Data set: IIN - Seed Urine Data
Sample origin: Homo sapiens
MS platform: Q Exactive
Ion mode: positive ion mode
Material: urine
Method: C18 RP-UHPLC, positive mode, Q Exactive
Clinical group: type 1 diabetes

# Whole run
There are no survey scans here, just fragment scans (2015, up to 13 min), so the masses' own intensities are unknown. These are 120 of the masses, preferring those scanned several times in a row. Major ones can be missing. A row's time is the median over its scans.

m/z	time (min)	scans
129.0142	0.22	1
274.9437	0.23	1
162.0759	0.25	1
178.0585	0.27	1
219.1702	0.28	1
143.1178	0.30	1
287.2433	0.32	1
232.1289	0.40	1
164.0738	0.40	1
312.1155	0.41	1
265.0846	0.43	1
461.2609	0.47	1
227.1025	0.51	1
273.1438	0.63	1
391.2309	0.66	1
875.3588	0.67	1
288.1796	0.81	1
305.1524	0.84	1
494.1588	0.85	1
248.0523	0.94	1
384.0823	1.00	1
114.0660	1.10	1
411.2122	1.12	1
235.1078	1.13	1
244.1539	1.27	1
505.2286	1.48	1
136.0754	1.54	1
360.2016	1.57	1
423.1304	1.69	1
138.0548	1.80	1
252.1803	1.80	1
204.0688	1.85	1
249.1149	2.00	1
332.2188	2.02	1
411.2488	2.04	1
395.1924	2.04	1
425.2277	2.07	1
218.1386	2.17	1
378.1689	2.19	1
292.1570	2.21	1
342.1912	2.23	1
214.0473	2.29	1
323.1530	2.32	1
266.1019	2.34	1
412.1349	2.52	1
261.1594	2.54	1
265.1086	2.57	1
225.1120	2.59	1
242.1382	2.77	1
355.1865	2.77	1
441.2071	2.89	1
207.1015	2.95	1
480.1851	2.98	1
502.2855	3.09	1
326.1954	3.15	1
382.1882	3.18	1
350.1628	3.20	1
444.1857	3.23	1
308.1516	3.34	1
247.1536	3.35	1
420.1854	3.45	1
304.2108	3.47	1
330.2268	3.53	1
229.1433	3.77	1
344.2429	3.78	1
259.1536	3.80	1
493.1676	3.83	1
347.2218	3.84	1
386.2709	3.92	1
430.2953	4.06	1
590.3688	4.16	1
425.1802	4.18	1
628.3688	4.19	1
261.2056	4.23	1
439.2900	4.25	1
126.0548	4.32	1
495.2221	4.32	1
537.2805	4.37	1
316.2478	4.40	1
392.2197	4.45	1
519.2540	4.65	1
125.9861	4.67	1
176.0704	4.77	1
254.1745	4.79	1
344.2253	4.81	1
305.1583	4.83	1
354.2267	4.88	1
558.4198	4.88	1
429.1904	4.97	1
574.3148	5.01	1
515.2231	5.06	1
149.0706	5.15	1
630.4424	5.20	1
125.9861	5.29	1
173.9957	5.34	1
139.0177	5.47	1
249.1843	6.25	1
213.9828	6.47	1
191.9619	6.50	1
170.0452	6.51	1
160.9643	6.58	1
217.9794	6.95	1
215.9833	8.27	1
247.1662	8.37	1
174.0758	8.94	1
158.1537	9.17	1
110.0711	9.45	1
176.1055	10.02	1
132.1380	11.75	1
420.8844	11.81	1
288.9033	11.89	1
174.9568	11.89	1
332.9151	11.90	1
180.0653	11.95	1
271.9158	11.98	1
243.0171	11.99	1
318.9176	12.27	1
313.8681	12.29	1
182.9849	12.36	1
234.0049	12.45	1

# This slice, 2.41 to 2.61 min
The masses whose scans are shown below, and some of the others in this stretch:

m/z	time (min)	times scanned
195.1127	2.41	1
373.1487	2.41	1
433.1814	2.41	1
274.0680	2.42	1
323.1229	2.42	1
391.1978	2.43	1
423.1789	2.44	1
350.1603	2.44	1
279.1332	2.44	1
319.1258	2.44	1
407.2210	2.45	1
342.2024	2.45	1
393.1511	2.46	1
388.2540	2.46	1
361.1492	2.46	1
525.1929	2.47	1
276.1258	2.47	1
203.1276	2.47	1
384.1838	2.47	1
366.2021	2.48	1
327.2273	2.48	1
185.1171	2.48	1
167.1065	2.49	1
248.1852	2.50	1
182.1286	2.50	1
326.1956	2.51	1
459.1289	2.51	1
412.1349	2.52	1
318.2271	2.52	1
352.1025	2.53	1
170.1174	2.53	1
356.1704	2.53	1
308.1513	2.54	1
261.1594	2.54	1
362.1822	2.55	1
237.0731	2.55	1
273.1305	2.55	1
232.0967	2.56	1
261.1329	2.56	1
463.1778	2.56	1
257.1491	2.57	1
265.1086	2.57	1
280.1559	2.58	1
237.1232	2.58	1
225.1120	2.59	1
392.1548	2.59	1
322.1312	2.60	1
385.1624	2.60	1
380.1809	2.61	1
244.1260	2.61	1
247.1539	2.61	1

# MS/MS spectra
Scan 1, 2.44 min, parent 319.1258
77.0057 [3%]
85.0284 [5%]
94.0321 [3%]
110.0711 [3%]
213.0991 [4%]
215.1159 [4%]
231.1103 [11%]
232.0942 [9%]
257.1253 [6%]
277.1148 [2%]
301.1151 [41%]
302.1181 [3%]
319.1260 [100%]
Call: Likely formula C14H20N2O5 ([M+Na]+, ion C14H20N2NaO5+).
Peak assignments: 85.0284 C4H5O2+ | 213.0991 C11H14N2NaO+ | 215.1159 C11H16N2NaO+ | 231.1103 C11H16N2NaO2+ (C3H4O3 lost) | 232.0942 C11H15NNaO3+ (C3H5NO2 lost) | 257.1253 C13H18N2NaO2+ (CH2O3 lost) | 277.1148 C12H18N2NaO4+ (C2H2O lost) | 301.1151 C14H18N2NaO4+ (H2O lost) | 319.1260 C14H20N2NaO5+ precursor
Structure candidates for C14H20N2O5 [M+Na]+, most likely first: CC(=O)NC(CCCCn1c(C=O)ccc1CO)C(=O)O (in silico) (0.13) | CC=CC1CC(C(=O)O)N2C(=O)CC(O)C(NC(C)=O)C12 (0.10) | something else (0.77)

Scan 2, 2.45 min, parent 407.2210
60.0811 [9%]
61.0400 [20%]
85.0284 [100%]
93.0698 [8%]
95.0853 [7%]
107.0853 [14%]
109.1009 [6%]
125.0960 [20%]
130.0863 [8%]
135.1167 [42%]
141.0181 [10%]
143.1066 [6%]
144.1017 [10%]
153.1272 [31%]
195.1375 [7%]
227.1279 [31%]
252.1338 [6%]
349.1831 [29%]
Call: Likely formula C18H34N2O6S ([M+H]+, ion C18H35N2O6S+). This scan alone may not settle the call.
Peak assignments: 60.0811 C3H10N+ | 85.0284 C4H5O2+ | 93.0698 C7H9+ | 95.0853 C7H11+ | 107.0853 C8H11+ | 109.1009 C8H13+ | 125.0960 C8H13O+ | 130.0863 C6H12NO2+ | 135.1167 C10H15+ | 141.0181 C6H5O4+ | 143.1066 C8H15O2+ | 144.1017 C7H14NO2+ | 153.1272 C10H17O+ | 195.1375 C12H19O2+ | 227.1279 C12H19O4+
Structure candidates for C18H34N2O6S [M+H]+, most likely first: CCCCCC(CC(=O)OC(CC(=O)[O-])C[N+](C)(C)C)SCC(N)C(=O)O (in silico) (0.15) | something else (0.85)

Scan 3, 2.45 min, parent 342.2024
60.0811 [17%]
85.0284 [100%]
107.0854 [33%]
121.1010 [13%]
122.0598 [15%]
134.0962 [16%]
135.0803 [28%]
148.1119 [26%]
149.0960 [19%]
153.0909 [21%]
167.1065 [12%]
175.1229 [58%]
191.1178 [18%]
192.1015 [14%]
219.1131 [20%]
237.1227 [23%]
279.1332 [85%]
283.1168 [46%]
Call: Tentative composition C16H28N3O5+. Another ion of the same compound would help confirm this.
Peak assignments: 60.0811 C3H10N+ | 85.0284 C4H5O2+ | 107.0854 C8H11+ | 121.1010 C9H13+ | 122.0598 C7H8NO+ | 134.0962 C9H12N+ | 135.0803 C9H11O+ | 148.1119 C10H14N+ | 149.0960 C10H13O+ | 153.0909 C9H13O2+ | 167.1065 C10H15O2+ | 175.1229 C11H15N2+ | 191.1178 C11H15N2O+ | 192.1015 C11H14NO2+ | 237.1227 C12H17N2O3+ | 279.1332 C14H19N2O4+

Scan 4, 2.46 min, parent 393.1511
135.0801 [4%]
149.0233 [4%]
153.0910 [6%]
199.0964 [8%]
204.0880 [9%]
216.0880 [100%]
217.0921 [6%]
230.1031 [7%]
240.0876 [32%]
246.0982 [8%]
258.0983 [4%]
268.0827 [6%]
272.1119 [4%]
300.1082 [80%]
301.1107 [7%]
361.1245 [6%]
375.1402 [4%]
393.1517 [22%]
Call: [M+H]+ of C16H20N6O6; best candidate, uncertain: COC(=O)NC(C(=O)OC)C(O)Cc1c(C)nc2n(C)c3nc[nH]c3c(=O)n12.
Peak assignments: 135.0801 C9H11O+ | 149.0233 C8H5O3+ | 153.0910 C9H13O2+ | 199.0964 C10H15O4+ | 204.0880 C9H10N5O+ | 216.0880 C10H10N5O+ | 258.0983 C12H12N5O2+ | 268.0827 C13H10N5O2+ | 272.1119 C12H18NO6+ | 300.1082 C14H14N5O3+ (C2H7NO3 lost) | 361.1245 C15H17N6O5+ (CH4O lost) | 375.1402 C16H19N6O5+ (H2O lost) | 393.1517 C16H21N6O6+ precursor
Structure candidates for C16H20N6O6 [M+H]+, most likely first: COC(=O)NC(C(=O)OC)C(O)Cc1c(C)nc2n(C)c3nc[nH]c3c(=O)n12 (0.66) | COC(=O)NC(CC(O)c1c(C)nc2n(C)c3nc[nH]c3c(=O)n12)C(=O)OC (in silico) (0.03) | something else (0.31)

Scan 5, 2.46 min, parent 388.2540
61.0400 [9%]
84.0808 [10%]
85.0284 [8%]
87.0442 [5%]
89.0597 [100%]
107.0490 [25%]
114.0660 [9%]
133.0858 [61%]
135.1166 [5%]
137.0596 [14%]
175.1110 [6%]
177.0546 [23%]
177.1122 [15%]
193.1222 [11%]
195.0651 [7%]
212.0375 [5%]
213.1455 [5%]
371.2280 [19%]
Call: [M+NH4]+ of C16H34O9, probably Octaethylene glycol, OCCOCCOCCOCCOCCOCCOCCOCCO.
Peak assignments: 85.0284 C4H5O2+ | 87.0442 C4H7O2+ | 89.0597 C4H9O2+ (piece *CCOCCO) | 107.0490 C7H7O+ | 133.0858 C6H13O3+ (piece *CCOCCOCCO) | 135.1166 C10H15+ | 137.0596 C8H9O2+ | 175.1110 C12H15O+ | 177.0546 C10H9O3+ | 177.1122 C8H17O4+ (piece *CCOCCOCCOCCO) | 193.1222 C12H17O2+ | 195.0651 C10H11O4+ | 371.2280 C16H35O9+ (NH3 lost)
Structure candidates for C16H34O9 [M+NH4]+, most likely first: Octaethylene glycol, OCCOCCOCCOCCOCCOCCOCCOCCO (0.83) | something else (0.17)

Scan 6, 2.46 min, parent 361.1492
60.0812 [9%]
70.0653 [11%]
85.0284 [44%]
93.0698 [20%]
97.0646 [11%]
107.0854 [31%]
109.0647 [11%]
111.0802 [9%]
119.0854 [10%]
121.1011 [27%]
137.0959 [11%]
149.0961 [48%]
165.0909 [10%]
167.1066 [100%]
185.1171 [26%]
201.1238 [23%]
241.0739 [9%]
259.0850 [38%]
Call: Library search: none. Formula: undetermined. Losses from the precursor: C6H8O6 to 185.1171. Small ions: 149.0961 C10H13O+, 137.0959 C9H13O+, 121.1011 C9H13+, 119.0854 C9H11+, 111.0802 C7H11O+, 109.0647 C7H9O+, 107.0854 C8H11+, 97.0646 C6H9O+, 93.0698 C7H9+, 85.0284 C4H5O2+, 70.0653 C4H8N+, 60.0812 C3H10N+. Often a marker: 85.0284 (the acylcarnitine marker); isomers are possible.

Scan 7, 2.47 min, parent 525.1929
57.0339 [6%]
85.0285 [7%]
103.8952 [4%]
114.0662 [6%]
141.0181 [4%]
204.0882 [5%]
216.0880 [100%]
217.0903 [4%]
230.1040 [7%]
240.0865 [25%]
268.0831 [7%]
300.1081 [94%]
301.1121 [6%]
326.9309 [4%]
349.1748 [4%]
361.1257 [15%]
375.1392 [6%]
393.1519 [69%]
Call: [M+H]+ of C21H28N6O10; best candidate, uncertain: COC(=O)NC(C(=O)OC)C(O)Cc1c(C)nc2n(C)c3c(ncn3C3OC(CO)C(O)C3O)c(=O)n12.
Peak assignments: 57.0339 C3H5O+ | 85.0285 C4H5O2+ | 114.0662 C4H8N3O+ | 141.0181 C6H5O4+ | 204.0882 C9H10N5O+ | 216.0880 C10H10N5O+ | 230.1040 C11H12N5O+ | 240.0865 C11H14NO5+ | 268.0831 C13H10N5O2+ | 361.1257 C15H17N6O5+ | 393.1519 C16H21N6O6+
Structure candidates for C21H28N6O10 [M+H]+, most likely first: COC(=O)NC(C(=O)OC)C(O)Cc1c(C)nc2n(C)c3c(ncn3C3OC(CO)C(O)C3O)c(=O)n12 (0.57) | something else (0.43)

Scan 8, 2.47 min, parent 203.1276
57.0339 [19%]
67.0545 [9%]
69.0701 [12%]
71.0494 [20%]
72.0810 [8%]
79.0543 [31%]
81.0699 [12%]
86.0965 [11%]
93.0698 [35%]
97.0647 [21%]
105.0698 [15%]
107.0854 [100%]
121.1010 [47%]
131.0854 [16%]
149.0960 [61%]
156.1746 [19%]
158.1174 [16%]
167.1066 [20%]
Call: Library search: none. Formula: undetermined. Losses from the precursor: 2 H2O to 167.1066, 3 H2O to 149.0960. Small ions: 158.1174 C8H16NO2+, 97.0647 C6H9O+, 86.0965 C5H12N+, 81.0699 C6H9+, 72.0810 C4H10N+, 71.0494 C4H7O+, 69.0701 C5H9+, 67.0545 C5H7+, 57.0339 C3H5O+.

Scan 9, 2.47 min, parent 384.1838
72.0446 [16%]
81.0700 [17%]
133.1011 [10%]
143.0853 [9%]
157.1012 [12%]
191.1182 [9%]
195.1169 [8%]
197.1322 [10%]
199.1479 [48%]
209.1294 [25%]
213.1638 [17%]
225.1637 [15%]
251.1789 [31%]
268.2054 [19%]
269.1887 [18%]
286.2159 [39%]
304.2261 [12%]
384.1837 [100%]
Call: Tentative composition C19H30NO5S+.
Peak assignments: 72.0446 C3H6NO+ | 81.0700 C6H9+ | 133.1011 C10H13+ | 143.0853 C11H11+ | 157.1012 C12H13+ | 195.1169 C15H15+ | 197.1322 C15H17+ | 199.1479 C15H19+ | 213.1638 C16H21+ | 225.1637 C17H21+ | 286.2159 C19H28NO+ (H2O4S lost) | 304.2261 C19H30NO2+ (SO3 lost) | 384.1837 C19H30NO5S+ precursor
Structure candidates for C19H29NO5S [M+H]+, most likely first: CC12CCC3C(C(O)C=C4CC(OS(N)(=O)=O)CCC43C)C1CCC2=O (0.26) | something else (0.74)

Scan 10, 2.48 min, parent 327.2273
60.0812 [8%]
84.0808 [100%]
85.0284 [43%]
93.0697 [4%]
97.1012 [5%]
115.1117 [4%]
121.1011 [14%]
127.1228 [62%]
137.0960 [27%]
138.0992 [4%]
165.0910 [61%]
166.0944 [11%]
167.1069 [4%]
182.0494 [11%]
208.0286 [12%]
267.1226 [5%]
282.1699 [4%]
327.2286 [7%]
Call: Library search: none. Ranked ion formulas (unconfirmed): C17H31N2O4+, score 0.59. Under C17H31N2O4+: assigned ions: 167.1069 C10H15O2+, 165.0910 C10H13O2+, 137.0960 C9H13O+, 127.1228 C7H15N2+, 121.1011 C9H13+, 115.1117 C7H15O+, 97.1012 C7H13+, 85.0284 C4H5O2+, 84.0808 C5H10N+, 60.0812 C3H10N+.

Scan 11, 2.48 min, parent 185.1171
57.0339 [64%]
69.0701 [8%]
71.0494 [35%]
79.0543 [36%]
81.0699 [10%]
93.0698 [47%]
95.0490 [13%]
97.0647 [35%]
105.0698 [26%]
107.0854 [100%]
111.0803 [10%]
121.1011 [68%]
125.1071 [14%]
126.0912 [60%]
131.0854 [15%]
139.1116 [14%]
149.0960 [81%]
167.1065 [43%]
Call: Likely formula C10H16O3 ([M+H]+, ion C10H17O3+).
Peak assignments: 57.0339 C3H5O+ | 69.0701 C5H9+ | 71.0494 C4H7O+ | 79.0543 C6H7+ | 81.0699 C6H9+ | 93.0698 C7H9+ (C3H8O3 lost) | 95.0490 C6H7O+ (C4H10O2 lost) | 97.0647 C6H9O+ (C4H8O2 lost) | 105.0698 C8H9+ | 107.0854 C8H11+ (C2H6O3 lost) | 111.0803 C7H11O+ (C3H6O2 lost) | 121.1011 C9H13+ (CH2O2 + H2O lost) | 131.0854 C10H11+ (3 H2O lost) | 139.1116 C9H15O+ (CH2O2 lost) | 149.0960 C10H13O+ (2 H2O lost) | 167.1065 C10H15O2+ (H2O lost)

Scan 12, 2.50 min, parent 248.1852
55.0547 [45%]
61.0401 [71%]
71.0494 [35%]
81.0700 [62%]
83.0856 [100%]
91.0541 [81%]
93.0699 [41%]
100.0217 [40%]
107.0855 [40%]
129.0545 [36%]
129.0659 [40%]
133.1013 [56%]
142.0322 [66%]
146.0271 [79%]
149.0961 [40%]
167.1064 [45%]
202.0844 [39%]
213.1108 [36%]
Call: Tentative composition C12H26NO4+. This scan alone may not settle the call.
Peak assignments: 55.0547 C4H7+ | 71.0494 C4H7O+ | 81.0700 C6H9+ | 83.0856 C6H11+ | 91.0541 C7H7+ | 93.0699 C7H9+ | 107.0855 C8H11+ | 129.0545 C6H9O3+ | 133.1013 C10H13+ | 149.0961 C10H13O+ | 167.1064 C10H15O2+

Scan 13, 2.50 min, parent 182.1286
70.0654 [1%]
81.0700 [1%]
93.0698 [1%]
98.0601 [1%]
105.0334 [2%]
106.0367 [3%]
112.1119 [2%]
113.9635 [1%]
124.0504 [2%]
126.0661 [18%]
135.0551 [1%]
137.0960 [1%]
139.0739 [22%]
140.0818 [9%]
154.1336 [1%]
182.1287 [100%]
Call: Likely formula C9H15N3O ([M+H]+, ion C9H16N3O+).
Peak assignments: 112.1119 C7H14N+ (C2H2N2O lost) | 124.0504 C5H6N3O+ (C4H10 lost) | 126.0661 C5H8N3O+ (C4H8 lost) | 139.0739 C6H9N3O+• | 140.0818 C6H10N3O+ (C3H6 lost) | 154.1336 C8H16N3+ (CO lost) | 182.1287 C9H16N3O+ precursor

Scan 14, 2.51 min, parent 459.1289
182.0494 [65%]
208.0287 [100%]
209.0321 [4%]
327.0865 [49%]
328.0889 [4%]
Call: [M+H]+ of C16H22N6O8S, probably CSc1nc(NC(=O)NC(C(=O)O)C(C)O)c2ncn(C3OC(CO)C(O)C3O)c2n1.
Peak assignments: 182.0494 C6H8N5S+ | 208.0287 C7H6N5OS+ | 327.0865 C11H15N6O4S+ (piece *n1cnc2c(NC(=O)NC(C(=O)O)C(C)O)nc(SC)nc21)
Structure candidates for C16H22N6O8S [M+H]+, most likely first: CSc1nc(NC(=O)NC(C(=O)O)C(C)O)c2ncn(C3OC(CO)C(O)C3O)c2n1 (0.74) | something else (0.26)

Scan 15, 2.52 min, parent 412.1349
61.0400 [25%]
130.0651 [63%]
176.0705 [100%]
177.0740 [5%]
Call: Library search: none. Ranked ion formulas (unconfirmed): C17H22N3O9+, score 0.88. Top candidate: [M+H]+ of C17H21N3O9. Under C17H22N3O9+: peaks explained: 176.0705 C10H10NO2+, 130.0651 C9H8N+.

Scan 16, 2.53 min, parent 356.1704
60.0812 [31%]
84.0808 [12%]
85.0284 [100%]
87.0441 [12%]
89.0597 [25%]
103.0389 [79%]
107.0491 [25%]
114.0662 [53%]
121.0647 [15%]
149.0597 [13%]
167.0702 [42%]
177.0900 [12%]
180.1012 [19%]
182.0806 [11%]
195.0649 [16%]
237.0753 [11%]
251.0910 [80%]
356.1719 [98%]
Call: Tentative composition C17H26NO7+.
Peak assignments: 60.0812 C3H10N+ | 84.0808 C5H10N+ | 85.0284 C4H5O2+ | 87.0441 C4H7O2+ | 89.0597 C4H9O2+ | 103.0389 C4H7O3+ | 107.0491 C7H7O+ | 121.0647 C8H9O+ | 149.0597 C9H9O2+ | 167.0702 C9H11O3+ | 177.0900 C11H13O2+ | 180.1012 C10H14NO2+ | 182.0806 C9H12NO3+ | 195.0649 C10H11O4+ | 237.0753 C12H13O5+ | 251.0910 C13H15O5+ | 356.1719 C17H26NO7+ precursor

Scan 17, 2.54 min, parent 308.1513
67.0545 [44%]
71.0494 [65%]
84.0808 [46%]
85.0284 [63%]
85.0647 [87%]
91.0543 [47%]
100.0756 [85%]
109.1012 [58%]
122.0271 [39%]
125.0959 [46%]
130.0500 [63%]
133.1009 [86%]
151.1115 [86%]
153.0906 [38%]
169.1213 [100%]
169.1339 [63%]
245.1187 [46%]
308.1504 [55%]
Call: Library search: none. Formula: undetermined. Small ions: 169.1339 C9H17N2O+, 151.1115 C10H15O+, 133.1009 C10H13+, 130.0500 C5H8NO3+, 125.0959 C8H13O+, 109.1012 C8H13+, 100.0756 C5H10NO+, 91.0543 C7H7+, 85.0647 C5H9O+, 85.0284 C4H5O2+, 84.0808 C5H10N+, 71.0494 C4H7O+, 67.0545 C5H7+. Often a marker: 91.0543 (benzyl or tropylium), 84.0808 (lysine or pipecolate immonium); isomers are possible.

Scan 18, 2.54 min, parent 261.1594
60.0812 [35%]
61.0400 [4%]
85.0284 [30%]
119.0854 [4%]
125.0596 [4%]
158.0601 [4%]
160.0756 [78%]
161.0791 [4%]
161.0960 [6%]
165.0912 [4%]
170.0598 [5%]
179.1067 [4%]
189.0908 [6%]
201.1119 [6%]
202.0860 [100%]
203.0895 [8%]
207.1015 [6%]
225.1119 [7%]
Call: [M]+ of C15H21N2O2, probably COC(=O)C(Cc1c[nH]c2ccccc12)[N+](C)(C)C.
Peak assignments: 60.0812 C3H10N+ protonated trimethylamine | 85.0284 C4H5O2+ | 119.0854 C9H11+ | 125.0596 C7H9O2+ | 160.0756 C10H10NO+ | 161.0960 C11H13O+ | 189.0908 C12H13O2+ (C3H8N2 lost) | 202.0860 C12H12NO2+ (piece *C(Cc1c[nH]c2ccccc12)C(=O)OC)
Structure candidates for C15H21N2O2 [M]+, most likely first: COC(=O)C(Cc1c[nH]c2ccccc12)[N+](C)(C)C (0.72) | something else (0.28)

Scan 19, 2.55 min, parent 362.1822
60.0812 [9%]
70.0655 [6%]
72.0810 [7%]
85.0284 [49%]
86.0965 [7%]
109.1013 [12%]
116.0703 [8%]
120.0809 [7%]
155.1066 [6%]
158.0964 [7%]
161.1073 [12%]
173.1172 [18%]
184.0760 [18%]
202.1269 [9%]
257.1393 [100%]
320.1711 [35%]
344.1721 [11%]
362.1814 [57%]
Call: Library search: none. Ranked ion formulas (unconfirmed): C17H24N5O4+, score 0.88. Top candidate: [M+H]+ of C17H23N5O4. Under C17H24N5O4+: peaks explained: 344.1721 C17H22N5O3+, 320.1711 C15H22N5O3+, 257.1393 C14H17N4O+, 184.0760 C12H10NO+, 173.1172 C9H17O3+, 161.1073 C10H13N2+, 158.0964 C11H12N+, 155.1066 C9H15O2+, 120.0809 C8H10N+, 116.0703 C5H10NO2+, 109.1013 C8H13+, 86.0965 C5H12N+, 85.0284 C4H5O2+, 72.0810 C4H10N+, 70.0655 C4H8N+, 60.0812 C3H10N+. Losses from the precursor: H2O to 344.1721, C2H2O to 320.1711.

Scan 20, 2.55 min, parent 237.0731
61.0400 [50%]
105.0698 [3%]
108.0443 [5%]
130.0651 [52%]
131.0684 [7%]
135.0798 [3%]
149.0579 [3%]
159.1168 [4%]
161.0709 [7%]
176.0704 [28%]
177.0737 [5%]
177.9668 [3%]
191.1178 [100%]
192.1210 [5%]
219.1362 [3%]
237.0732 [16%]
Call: Tentative composition C10H14NaO5+. Some main peaks are unassigned, so the spectrum may be mixed.

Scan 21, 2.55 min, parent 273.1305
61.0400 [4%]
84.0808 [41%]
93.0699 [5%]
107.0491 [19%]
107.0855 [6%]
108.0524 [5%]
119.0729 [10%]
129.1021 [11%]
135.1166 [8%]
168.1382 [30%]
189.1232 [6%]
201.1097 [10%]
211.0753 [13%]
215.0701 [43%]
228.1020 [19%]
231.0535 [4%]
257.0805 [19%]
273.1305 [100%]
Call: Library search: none. Formula: undetermined. Small ions: 168.1382 C10H18NO+, 135.1166 C10H15+, 129.1021 C6H13N2O+, 107.0855 C8H11+, 107.0491 C7H7O+, 93.0699 C7H9+, 84.0808 C5H10N+. Often a marker: 84.0808 (lysine or pipecolate immonium); isomers are possible.

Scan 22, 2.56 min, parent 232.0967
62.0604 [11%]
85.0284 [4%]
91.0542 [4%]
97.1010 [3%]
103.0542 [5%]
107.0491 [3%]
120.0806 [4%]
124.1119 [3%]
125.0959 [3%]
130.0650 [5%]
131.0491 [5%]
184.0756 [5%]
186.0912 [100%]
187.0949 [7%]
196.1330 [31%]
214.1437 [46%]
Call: Likely formula C13H13NO3 ([M+H]+, ion C13H14NO3+).
Peak assignments: 62.0604 C2H8NO+ | 103.0542 C8H7+ | 130.0650 C9H8N+ | 131.0491 C9H7O+ | 184.0756 C12H10NO+ (CH4O2 lost) | 186.0912 C12H12NO+ (CH2O2 lost)

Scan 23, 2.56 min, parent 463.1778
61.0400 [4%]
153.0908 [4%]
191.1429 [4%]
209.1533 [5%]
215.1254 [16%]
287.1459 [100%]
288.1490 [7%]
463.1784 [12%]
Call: Likely formula C18H32O12 ([M+Na]+, ion C18H32NaO12+).
Peak assignments: 153.0908 C9H13O2+ | 191.1429 C13H19O+ | 209.1533 C13H21O2+ | 215.1254 C9H20NaO4+ | 287.1459 C12H24NaO6+ | 463.1784 C18H32NaO12+ precursor

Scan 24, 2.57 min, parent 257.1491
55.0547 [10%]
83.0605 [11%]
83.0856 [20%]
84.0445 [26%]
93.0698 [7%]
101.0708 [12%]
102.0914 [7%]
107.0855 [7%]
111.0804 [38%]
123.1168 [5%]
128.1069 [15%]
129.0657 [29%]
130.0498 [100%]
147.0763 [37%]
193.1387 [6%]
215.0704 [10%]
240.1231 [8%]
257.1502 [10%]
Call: Likely formula C12H20N2O4 ([M+H]+, ion C12H21N2O4+).
Peak assignments: 55.0547 C4H7+ | 83.0605 C4H7N2+ | 83.0856 C6H11+ | 84.0445 C4H6NO+ | 93.0698 C7H9+ | 101.0708 C4H9N2O+ | 102.0914 C5H12NO+ | 107.0855 C8H11+ | 111.0804 C7H11O+ | 123.1168 C9H15+ | 128.1069 C7H14NO+ | 129.0657 C5H9N2O2+ | 130.0498 C5H8NO3+ | 147.0763 C5H11N2O3+ | 240.1231 C12H18NO4+ (NH3 lost) | 257.1502 C12H21N2O4+ precursor
Structure candidates for C12H20N2O4 [M+H]+, most likely first: N(2)-[(2E)-3-methylhex-2-enoyl]-glutamine, CCCC(C)=CC(=O)NC(CCC(N)=O)C(=O)O (0.17) | 5-amino-2-(hept-2-enoylamino)-5-oxopentanoic acid, CCCCC=CC(=O)NC(CCC(N)=O)C(=O)O (in silico) (0.06) | something else (0.77)

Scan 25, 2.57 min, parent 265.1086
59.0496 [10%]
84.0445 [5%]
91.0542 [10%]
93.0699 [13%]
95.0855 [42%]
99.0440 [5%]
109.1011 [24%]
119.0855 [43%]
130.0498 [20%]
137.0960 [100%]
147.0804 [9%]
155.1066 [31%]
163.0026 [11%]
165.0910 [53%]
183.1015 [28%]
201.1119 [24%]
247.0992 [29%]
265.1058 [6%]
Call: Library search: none. Formula: undetermined. Losses from the precursor: H2O to 247.0992. Small ions: 155.1066 C9H15O2+, 137.0960 C9H13O+, 119.0855 C9H11+, 109.1011 C8H13+, 99.0440 C5H7O2+, 95.0855 C7H11+, 93.0699 C7H9+, 91.0542 C7H7+, 84.0445 C4H6NO+, 59.0496 C3H7O+.

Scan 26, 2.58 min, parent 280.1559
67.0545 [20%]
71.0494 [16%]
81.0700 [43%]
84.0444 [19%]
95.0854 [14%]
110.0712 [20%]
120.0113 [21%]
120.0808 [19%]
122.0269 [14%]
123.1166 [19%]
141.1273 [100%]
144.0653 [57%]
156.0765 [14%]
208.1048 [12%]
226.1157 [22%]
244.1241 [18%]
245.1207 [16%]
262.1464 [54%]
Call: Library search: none. Formula: undetermined. Losses from the precursor: H2O to 262.1464. Small ions: 144.0653 C6H10NO3+, 141.1273 C9H17O+, 123.1166 C9H15+, 120.0808 C8H10N+, 110.0712 C5H8N3+, 95.0854 C7H11+, 84.0444 C4H6NO+, 81.0700 C6H9+, 71.0494 C4H7O+, 67.0545 C5H7+. Often a marker: 120.0808 (phenylalanine immonium), 110.0712 (histidine immonium), 84.0444 (glutamate or glutamine fragment); isomers are possible.

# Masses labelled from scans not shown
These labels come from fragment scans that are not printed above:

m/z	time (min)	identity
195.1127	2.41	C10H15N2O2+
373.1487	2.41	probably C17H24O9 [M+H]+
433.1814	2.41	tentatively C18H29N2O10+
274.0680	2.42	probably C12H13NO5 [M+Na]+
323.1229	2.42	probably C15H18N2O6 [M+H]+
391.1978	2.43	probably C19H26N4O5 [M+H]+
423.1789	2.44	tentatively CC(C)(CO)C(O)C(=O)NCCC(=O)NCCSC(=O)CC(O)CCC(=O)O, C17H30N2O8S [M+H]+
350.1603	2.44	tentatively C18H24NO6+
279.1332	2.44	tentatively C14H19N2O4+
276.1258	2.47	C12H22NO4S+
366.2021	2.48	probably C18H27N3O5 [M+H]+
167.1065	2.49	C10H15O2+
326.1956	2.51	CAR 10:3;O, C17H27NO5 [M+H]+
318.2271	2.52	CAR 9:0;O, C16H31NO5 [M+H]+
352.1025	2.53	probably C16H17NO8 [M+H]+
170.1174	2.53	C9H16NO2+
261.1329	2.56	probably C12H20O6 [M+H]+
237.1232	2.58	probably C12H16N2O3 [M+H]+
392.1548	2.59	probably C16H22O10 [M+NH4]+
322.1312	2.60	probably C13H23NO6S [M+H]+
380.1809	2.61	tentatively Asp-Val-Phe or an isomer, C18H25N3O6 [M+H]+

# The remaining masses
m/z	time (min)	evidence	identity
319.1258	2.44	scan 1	probably C14H20N2O5 [M+Na]+
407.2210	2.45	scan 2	probably C18H34N2O6S [M+H]+
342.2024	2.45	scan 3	tentatively C16H28N3O5+
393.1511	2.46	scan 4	tentatively COC(=O)NC(C(=O)OC)C(O)Cc1c(C)nc2n(C)c3nc[nH]c3c(=O)n12, C16H20N6O6 [M+H]+
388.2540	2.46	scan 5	likely Octaethylene glycol, C16H34O9 [M+NH4]+, usually a lab contaminant
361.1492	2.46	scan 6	unassigned
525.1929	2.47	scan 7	tentatively COC(=O)NC(C(=O)OC)C(O)Cc1c(C)nc2n(C)c3c(ncn3C3OC(CO)C(O)C3O)c(=O)n12, C21H28N6O10 [M+H]+
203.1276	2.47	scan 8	unassigned
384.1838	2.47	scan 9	tentatively C19H30NO5S+
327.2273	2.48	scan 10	unassigned
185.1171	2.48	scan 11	probably C10H16O3 [M+H]+
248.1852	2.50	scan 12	tentatively C12H26NO4+
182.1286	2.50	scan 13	probably C9H15N3O [M+H]+
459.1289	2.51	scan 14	likely CSc1nc(NC(=O)NC(C(=O)O)C(C)O)c2ncn(C3OC(CO)C(O)C3O)c2n1, C16H22N6O8S [M+H]+
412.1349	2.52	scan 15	unassigned
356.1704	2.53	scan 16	tentatively C17H26NO7+
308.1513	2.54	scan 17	unassigned
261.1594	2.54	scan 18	likely COC(=O)C(Cc1c[nH]c2ccccc12)[N+](C)(C)C, C15H21N2O2 [M]+
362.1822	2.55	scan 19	unassigned
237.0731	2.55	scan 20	tentatively C10H14NaO5+ (the spectrum may be mixed)
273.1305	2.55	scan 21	unassigned
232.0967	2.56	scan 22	probably C13H13NO3 [M+H]+
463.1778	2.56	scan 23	probably C18H32O12 [M+Na]+
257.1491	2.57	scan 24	probably C12H20N2O4 [M+H]+
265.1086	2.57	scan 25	unassigned
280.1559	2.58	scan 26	unassigned
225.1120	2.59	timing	probably [M+H-2H2O]+ of the molecule that gives 261.1329 (C12H20O6)
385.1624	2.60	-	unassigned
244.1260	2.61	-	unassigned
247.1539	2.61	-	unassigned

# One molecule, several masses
- At 2.56 min, 2 masses probably come from one molecule, C12H20O6: 261.1329 [M+H]+ and 225.1120 [M+H-2H2O]+.